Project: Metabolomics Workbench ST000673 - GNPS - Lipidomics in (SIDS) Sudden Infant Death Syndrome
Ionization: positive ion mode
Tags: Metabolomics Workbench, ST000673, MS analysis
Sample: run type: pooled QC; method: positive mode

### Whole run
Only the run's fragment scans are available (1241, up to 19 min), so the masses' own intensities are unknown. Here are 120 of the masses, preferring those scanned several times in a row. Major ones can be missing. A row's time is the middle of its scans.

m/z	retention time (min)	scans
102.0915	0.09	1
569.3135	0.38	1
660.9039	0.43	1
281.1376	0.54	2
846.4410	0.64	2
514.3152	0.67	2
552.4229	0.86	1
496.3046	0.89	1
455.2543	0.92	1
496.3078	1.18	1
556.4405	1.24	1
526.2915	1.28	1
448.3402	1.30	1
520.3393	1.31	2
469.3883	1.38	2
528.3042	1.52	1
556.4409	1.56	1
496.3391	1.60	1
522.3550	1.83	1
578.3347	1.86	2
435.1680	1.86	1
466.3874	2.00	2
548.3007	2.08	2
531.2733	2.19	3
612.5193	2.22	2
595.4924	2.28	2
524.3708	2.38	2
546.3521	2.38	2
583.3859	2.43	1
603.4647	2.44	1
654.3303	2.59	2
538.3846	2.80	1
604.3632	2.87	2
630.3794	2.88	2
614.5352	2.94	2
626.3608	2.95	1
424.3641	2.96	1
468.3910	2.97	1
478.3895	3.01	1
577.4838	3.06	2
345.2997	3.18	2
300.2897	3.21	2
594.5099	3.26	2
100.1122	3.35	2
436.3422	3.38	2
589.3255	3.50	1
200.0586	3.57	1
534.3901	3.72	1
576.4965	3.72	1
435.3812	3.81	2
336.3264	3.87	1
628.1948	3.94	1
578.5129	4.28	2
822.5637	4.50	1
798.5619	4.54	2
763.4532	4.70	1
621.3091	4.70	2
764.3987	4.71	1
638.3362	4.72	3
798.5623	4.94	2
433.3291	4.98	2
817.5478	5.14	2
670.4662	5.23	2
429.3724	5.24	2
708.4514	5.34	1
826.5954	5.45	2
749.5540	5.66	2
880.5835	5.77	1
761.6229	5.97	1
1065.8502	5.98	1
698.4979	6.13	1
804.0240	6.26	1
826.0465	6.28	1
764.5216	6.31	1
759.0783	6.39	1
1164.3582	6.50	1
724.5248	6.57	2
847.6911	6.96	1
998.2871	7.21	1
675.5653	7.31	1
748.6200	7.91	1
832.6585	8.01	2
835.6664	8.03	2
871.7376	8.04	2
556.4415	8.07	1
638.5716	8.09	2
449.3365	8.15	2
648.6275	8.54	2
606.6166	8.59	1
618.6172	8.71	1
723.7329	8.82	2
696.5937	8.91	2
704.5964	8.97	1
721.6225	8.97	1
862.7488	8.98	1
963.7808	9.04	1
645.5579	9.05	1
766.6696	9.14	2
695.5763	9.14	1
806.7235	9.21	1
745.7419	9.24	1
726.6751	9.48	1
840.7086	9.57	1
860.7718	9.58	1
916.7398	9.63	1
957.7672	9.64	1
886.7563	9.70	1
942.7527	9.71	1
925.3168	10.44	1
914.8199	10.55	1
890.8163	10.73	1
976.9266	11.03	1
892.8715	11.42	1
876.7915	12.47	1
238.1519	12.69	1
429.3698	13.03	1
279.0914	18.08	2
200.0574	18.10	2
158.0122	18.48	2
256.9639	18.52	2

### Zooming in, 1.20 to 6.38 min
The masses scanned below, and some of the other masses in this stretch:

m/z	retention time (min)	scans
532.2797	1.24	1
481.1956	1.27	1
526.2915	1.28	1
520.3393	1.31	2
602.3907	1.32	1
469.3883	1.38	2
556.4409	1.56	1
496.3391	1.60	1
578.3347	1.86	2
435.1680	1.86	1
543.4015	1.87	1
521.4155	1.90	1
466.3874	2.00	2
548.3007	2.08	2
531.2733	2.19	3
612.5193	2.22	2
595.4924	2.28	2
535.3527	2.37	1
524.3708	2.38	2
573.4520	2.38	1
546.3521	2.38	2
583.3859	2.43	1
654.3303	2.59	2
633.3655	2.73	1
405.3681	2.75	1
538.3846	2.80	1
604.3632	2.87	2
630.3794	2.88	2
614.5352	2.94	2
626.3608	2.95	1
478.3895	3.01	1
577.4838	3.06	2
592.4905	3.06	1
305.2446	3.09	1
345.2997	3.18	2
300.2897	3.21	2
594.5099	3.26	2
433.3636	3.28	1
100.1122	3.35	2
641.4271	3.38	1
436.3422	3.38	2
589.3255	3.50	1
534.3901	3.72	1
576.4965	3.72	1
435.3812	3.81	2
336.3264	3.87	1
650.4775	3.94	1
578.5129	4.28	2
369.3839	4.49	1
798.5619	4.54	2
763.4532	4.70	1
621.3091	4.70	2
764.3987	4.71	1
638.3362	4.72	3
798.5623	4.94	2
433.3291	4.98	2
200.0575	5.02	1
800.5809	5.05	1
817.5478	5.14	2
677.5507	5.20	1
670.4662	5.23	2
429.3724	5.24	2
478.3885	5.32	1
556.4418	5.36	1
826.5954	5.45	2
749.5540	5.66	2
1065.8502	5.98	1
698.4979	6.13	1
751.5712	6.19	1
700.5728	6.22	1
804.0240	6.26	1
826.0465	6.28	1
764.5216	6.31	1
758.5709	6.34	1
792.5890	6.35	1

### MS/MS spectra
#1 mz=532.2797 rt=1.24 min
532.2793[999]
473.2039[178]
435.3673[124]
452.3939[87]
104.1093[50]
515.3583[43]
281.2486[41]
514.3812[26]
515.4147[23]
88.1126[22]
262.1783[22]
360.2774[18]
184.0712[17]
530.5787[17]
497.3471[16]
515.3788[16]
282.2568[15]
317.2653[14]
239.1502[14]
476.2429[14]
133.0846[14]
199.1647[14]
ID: By mass alone: 88.1126 C5H14N+.

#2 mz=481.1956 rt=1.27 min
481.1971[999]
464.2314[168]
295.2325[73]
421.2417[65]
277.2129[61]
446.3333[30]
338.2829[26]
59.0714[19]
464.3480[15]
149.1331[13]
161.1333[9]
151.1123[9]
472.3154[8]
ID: By mass alone: 161.1333 C12H17+, 151.1123 C10H15O+, 149.1331 C11H17+.

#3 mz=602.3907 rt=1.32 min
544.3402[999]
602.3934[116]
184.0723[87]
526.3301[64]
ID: No annotation.

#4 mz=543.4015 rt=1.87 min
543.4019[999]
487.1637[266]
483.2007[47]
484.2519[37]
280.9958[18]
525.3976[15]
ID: Ion formula C32H56NaO5+; adduct and structure open. This ion alone may not settle the call.

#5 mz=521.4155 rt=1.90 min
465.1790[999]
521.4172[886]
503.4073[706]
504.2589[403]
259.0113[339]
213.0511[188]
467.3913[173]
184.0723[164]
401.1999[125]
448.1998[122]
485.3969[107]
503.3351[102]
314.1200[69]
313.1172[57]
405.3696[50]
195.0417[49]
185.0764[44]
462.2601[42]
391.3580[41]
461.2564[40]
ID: Best ion formula, uncertain: C32H57O5+.

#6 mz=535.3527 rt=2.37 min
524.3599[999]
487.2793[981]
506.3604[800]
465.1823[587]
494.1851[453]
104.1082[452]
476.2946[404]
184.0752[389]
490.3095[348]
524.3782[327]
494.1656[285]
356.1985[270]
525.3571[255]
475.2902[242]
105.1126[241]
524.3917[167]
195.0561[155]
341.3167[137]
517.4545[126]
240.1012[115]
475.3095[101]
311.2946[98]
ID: By mass alone: 105.1126 C3H13N4+.

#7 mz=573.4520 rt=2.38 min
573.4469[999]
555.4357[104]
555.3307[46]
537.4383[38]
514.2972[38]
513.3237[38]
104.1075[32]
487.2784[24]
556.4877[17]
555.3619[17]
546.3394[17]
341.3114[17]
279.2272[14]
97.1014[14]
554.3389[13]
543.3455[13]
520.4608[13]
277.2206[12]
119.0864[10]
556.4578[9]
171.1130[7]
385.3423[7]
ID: By mass alone: 119.0864 C9H11+, 104.1075 C5H14NO+, 97.1014 C7H13+. Commonly read as 104.1075 (choline), though other structures fit.

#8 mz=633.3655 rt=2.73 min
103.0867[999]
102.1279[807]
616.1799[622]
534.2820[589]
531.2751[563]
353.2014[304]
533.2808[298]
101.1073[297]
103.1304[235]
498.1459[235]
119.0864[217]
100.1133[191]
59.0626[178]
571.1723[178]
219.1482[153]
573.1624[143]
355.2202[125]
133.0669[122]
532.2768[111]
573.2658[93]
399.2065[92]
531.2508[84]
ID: By mass alone: 119.0864 C9H11+, 103.0867 C4H11N2O+, 102.1279 C6H16N+, 101.1073 C5H13N2+.

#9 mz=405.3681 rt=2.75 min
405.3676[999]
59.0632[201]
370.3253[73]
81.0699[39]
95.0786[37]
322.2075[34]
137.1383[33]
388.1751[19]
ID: Ion formula C22H49N2O4+; adduct and structure open. This ion alone may not settle the call.

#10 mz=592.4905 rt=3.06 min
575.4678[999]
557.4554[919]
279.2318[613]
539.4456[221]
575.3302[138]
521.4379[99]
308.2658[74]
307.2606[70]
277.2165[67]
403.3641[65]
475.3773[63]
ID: Likely formula C36H62O5 ([M+NH4]+, ion C36H66NO5+).
Assigned peaks:
277.2165 C18H29O2+
279.2318 C18H31O2+
475.3773 C30H51O4+
521.4379 C36H57O2+
539.4456 C36H59O3+
557.4554 C36H61O4+
575.4678 C36H63O5+

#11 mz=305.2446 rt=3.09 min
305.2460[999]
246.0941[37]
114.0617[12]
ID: Ion formula C18H34NaO2+; adduct and structure open. This ion alone may not settle the call.

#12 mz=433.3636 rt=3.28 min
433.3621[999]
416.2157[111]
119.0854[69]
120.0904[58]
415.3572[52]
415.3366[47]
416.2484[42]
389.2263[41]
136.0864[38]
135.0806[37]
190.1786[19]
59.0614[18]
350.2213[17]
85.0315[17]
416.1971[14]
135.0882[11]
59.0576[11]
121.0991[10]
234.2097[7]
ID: By mass alone: 136.0864 C7H10N3+, 135.0806 C9H11O+, 119.0854 C9H11+.

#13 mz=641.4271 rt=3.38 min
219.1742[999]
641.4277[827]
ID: Formula candidates: C36H57N4O6+, score 0.31.

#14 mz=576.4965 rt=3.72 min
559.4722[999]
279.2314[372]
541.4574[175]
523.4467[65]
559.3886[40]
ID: Neutral losses: NH3 to 559.4722. Formula candidates: C34H67NNaO4+, score 0.23.

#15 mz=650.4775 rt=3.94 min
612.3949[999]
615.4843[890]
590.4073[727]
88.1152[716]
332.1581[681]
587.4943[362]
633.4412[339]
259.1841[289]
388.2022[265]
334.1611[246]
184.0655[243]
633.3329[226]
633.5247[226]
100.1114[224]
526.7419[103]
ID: Best ion formula, uncertain: C34H69NO8P+. A better scan would help confirm this.

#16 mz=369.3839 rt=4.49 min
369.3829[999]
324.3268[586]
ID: Likely formula C23H48N2O ([M+H]+, ion C23H49N2O+).
Assigned peaks:
324.3268 C21H42NO+
369.3829 precursor

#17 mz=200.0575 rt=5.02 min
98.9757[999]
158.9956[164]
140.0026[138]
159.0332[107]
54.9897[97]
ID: Reads as calcium adduct ion (CaC7H14NO3+).

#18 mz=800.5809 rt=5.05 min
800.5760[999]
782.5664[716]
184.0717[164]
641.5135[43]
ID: A weak lead: PC 36:3;O, C44H82NO9P, [M+H]+.
Assigned peaks:
782.5664 C44H81NO8P+
800.5760 precursor

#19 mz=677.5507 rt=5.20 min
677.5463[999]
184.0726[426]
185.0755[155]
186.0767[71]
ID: Best ion formula, uncertain: C37H76N2O6P+. The selected precursor is its M+2 isotope peak.

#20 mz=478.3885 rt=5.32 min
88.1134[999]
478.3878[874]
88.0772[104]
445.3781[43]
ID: Best ion formula, uncertain: C29H52NO4+. A better scan would help confirm this.

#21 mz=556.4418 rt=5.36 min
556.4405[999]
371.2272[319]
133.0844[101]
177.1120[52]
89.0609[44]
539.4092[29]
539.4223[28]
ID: Best ion formula, uncertain: C28H62NO9+. The call may need more than this one scan.
Structure candidates for C28H58O9 [M+NH4]+, most likely first:
Octaethylene glycol monododecyl ether, CCCCCCCCCCCCOCCOCCOCCOCCOCCOCCOCCOCCO (0.45)
none of these (0.55)
Assigned peaks:
177.1120 C8H17O4+
371.2272 C16H35O9+
556.4405 precursor

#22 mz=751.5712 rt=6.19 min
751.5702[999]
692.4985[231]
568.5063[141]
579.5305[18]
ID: [M+Na]+ of SM 36:2;O2, C41H81N2O6P.
Assigned peaks:
692.4985 C38H72NNaO6P+
751.5702 precursor

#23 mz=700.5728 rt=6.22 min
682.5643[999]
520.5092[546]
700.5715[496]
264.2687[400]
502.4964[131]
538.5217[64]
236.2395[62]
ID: hexosylceramide; HexCer 18:1;O2/16:0; C40H77NO8; [M+H]+. Double-bond positions are not determined.
Assigned peaks:
264.2687 C18H34N+
502.4964 C34H64NO+
520.5092 C34H66NO2+
538.5217 C34H68NO3+
682.5643 C40H76NO7+
700.5715 precursor

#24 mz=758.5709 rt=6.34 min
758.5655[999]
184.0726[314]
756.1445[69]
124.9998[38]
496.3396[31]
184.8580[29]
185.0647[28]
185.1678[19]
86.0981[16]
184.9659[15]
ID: [M+H]+ of PC 34:2, C42H80NO8P (rule-based lipid annotation). Only the total of carbons and double bonds is known.
Assigned peaks:
124.9998 C2H6O4P+
184.0726 C5H15NO4P+
496.3396 C24H51NO7P+
758.5655 precursor

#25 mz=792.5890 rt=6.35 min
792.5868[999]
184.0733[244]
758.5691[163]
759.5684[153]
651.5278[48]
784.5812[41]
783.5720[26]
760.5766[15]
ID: ether phosphatidylcholine; PC O-38:6; C46H82NO7P; [M+H]+.
Assigned peaks:
184.0733 C5H15NO4P+
792.5868 precursor

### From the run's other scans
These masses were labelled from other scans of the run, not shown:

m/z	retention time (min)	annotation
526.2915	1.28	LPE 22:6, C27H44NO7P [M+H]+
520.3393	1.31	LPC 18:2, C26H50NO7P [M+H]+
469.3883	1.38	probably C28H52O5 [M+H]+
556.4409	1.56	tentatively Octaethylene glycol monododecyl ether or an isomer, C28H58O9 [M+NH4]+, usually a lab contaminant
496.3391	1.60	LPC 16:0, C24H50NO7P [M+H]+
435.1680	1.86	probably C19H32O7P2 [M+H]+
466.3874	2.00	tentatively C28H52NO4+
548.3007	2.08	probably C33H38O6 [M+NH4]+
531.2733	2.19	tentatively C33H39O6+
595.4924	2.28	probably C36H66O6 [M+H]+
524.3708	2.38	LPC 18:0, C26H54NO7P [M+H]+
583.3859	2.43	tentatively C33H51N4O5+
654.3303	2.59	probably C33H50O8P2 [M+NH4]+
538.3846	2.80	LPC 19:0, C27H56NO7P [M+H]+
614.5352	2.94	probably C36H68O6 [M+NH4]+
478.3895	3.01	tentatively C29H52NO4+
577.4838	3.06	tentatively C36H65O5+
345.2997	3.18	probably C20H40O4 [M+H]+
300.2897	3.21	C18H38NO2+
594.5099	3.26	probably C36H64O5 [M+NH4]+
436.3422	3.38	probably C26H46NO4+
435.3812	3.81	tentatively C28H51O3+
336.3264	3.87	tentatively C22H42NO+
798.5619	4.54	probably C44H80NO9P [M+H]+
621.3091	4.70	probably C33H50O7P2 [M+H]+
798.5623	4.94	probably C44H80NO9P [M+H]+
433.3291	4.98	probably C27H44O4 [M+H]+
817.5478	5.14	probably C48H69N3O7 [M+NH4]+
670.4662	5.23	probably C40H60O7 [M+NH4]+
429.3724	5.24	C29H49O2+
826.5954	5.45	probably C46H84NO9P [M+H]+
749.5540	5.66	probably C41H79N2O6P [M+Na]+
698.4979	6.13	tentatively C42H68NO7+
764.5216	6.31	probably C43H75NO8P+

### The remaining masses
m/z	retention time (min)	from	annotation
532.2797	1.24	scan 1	no label
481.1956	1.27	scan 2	no label
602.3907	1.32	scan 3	no label
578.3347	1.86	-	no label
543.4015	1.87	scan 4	probably C32H56NaO5+
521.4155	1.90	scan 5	tentatively C32H57O5+
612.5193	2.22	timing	probably [M+NH4]+ of the molecule that gives 595.4924 (C36H66O6)
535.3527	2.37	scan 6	no label
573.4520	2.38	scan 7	no label
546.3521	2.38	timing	probably [M+Na]+ of the molecule that gives 524.3708 (LPC 18:0)
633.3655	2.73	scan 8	no label
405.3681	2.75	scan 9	probably C22H49N2O4+
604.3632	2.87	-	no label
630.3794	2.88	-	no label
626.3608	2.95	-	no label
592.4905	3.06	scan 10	probably C36H62O5 [M+NH4]+
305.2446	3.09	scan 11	probably C18H34NaO2+
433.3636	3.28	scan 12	no label
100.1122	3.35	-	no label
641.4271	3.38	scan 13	no label
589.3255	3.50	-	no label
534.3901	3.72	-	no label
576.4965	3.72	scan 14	no label
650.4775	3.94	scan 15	tentatively C34H69NO8P+
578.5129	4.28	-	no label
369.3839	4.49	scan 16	probably C23H48N2O [M+H]+
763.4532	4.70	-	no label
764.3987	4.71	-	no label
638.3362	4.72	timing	probably [M+NH4]+ of the molecule that gives 621.3091 (C33H50O7P2)
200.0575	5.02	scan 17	probably a calcium adduct ion
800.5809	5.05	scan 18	tentatively PC 36:3;O, C44H82NO9P [M+H]+
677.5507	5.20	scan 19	perhaps an isotope peak of C37H76N2O6P+
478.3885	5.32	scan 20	tentatively C29H52NO4+
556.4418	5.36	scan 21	tentatively C28H62NO9+
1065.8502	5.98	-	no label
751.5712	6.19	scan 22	SM 36:2;O2, C41H81N2O6P [M+Na]+
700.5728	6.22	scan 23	HexCer 18:1;O2/16:0, C40H77NO8 [M+H]+
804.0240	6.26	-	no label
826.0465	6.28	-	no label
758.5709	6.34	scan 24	PC 34:2, C42H80NO8P [M+H]+
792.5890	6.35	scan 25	PC O-38:6, C46H82NO7P [M+H]+

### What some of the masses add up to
- At 2.28 min, 2 masses probably come from one molecule, C36H66O6: 595.4924 [M+H]+ and 612.5193 [M+NH4]+.
- At 2.38 min, 2 masses probably come from one molecule, LPC 18:0 (C26H54NO7P): 524.3708 [M+H]+ and 546.3521 [M+Na]+.
- At 4.70 min, 2 masses probably come from one molecule, C33H50O7P2: 621.3091 [M+H]+ and 638.3362 [M+NH4]+.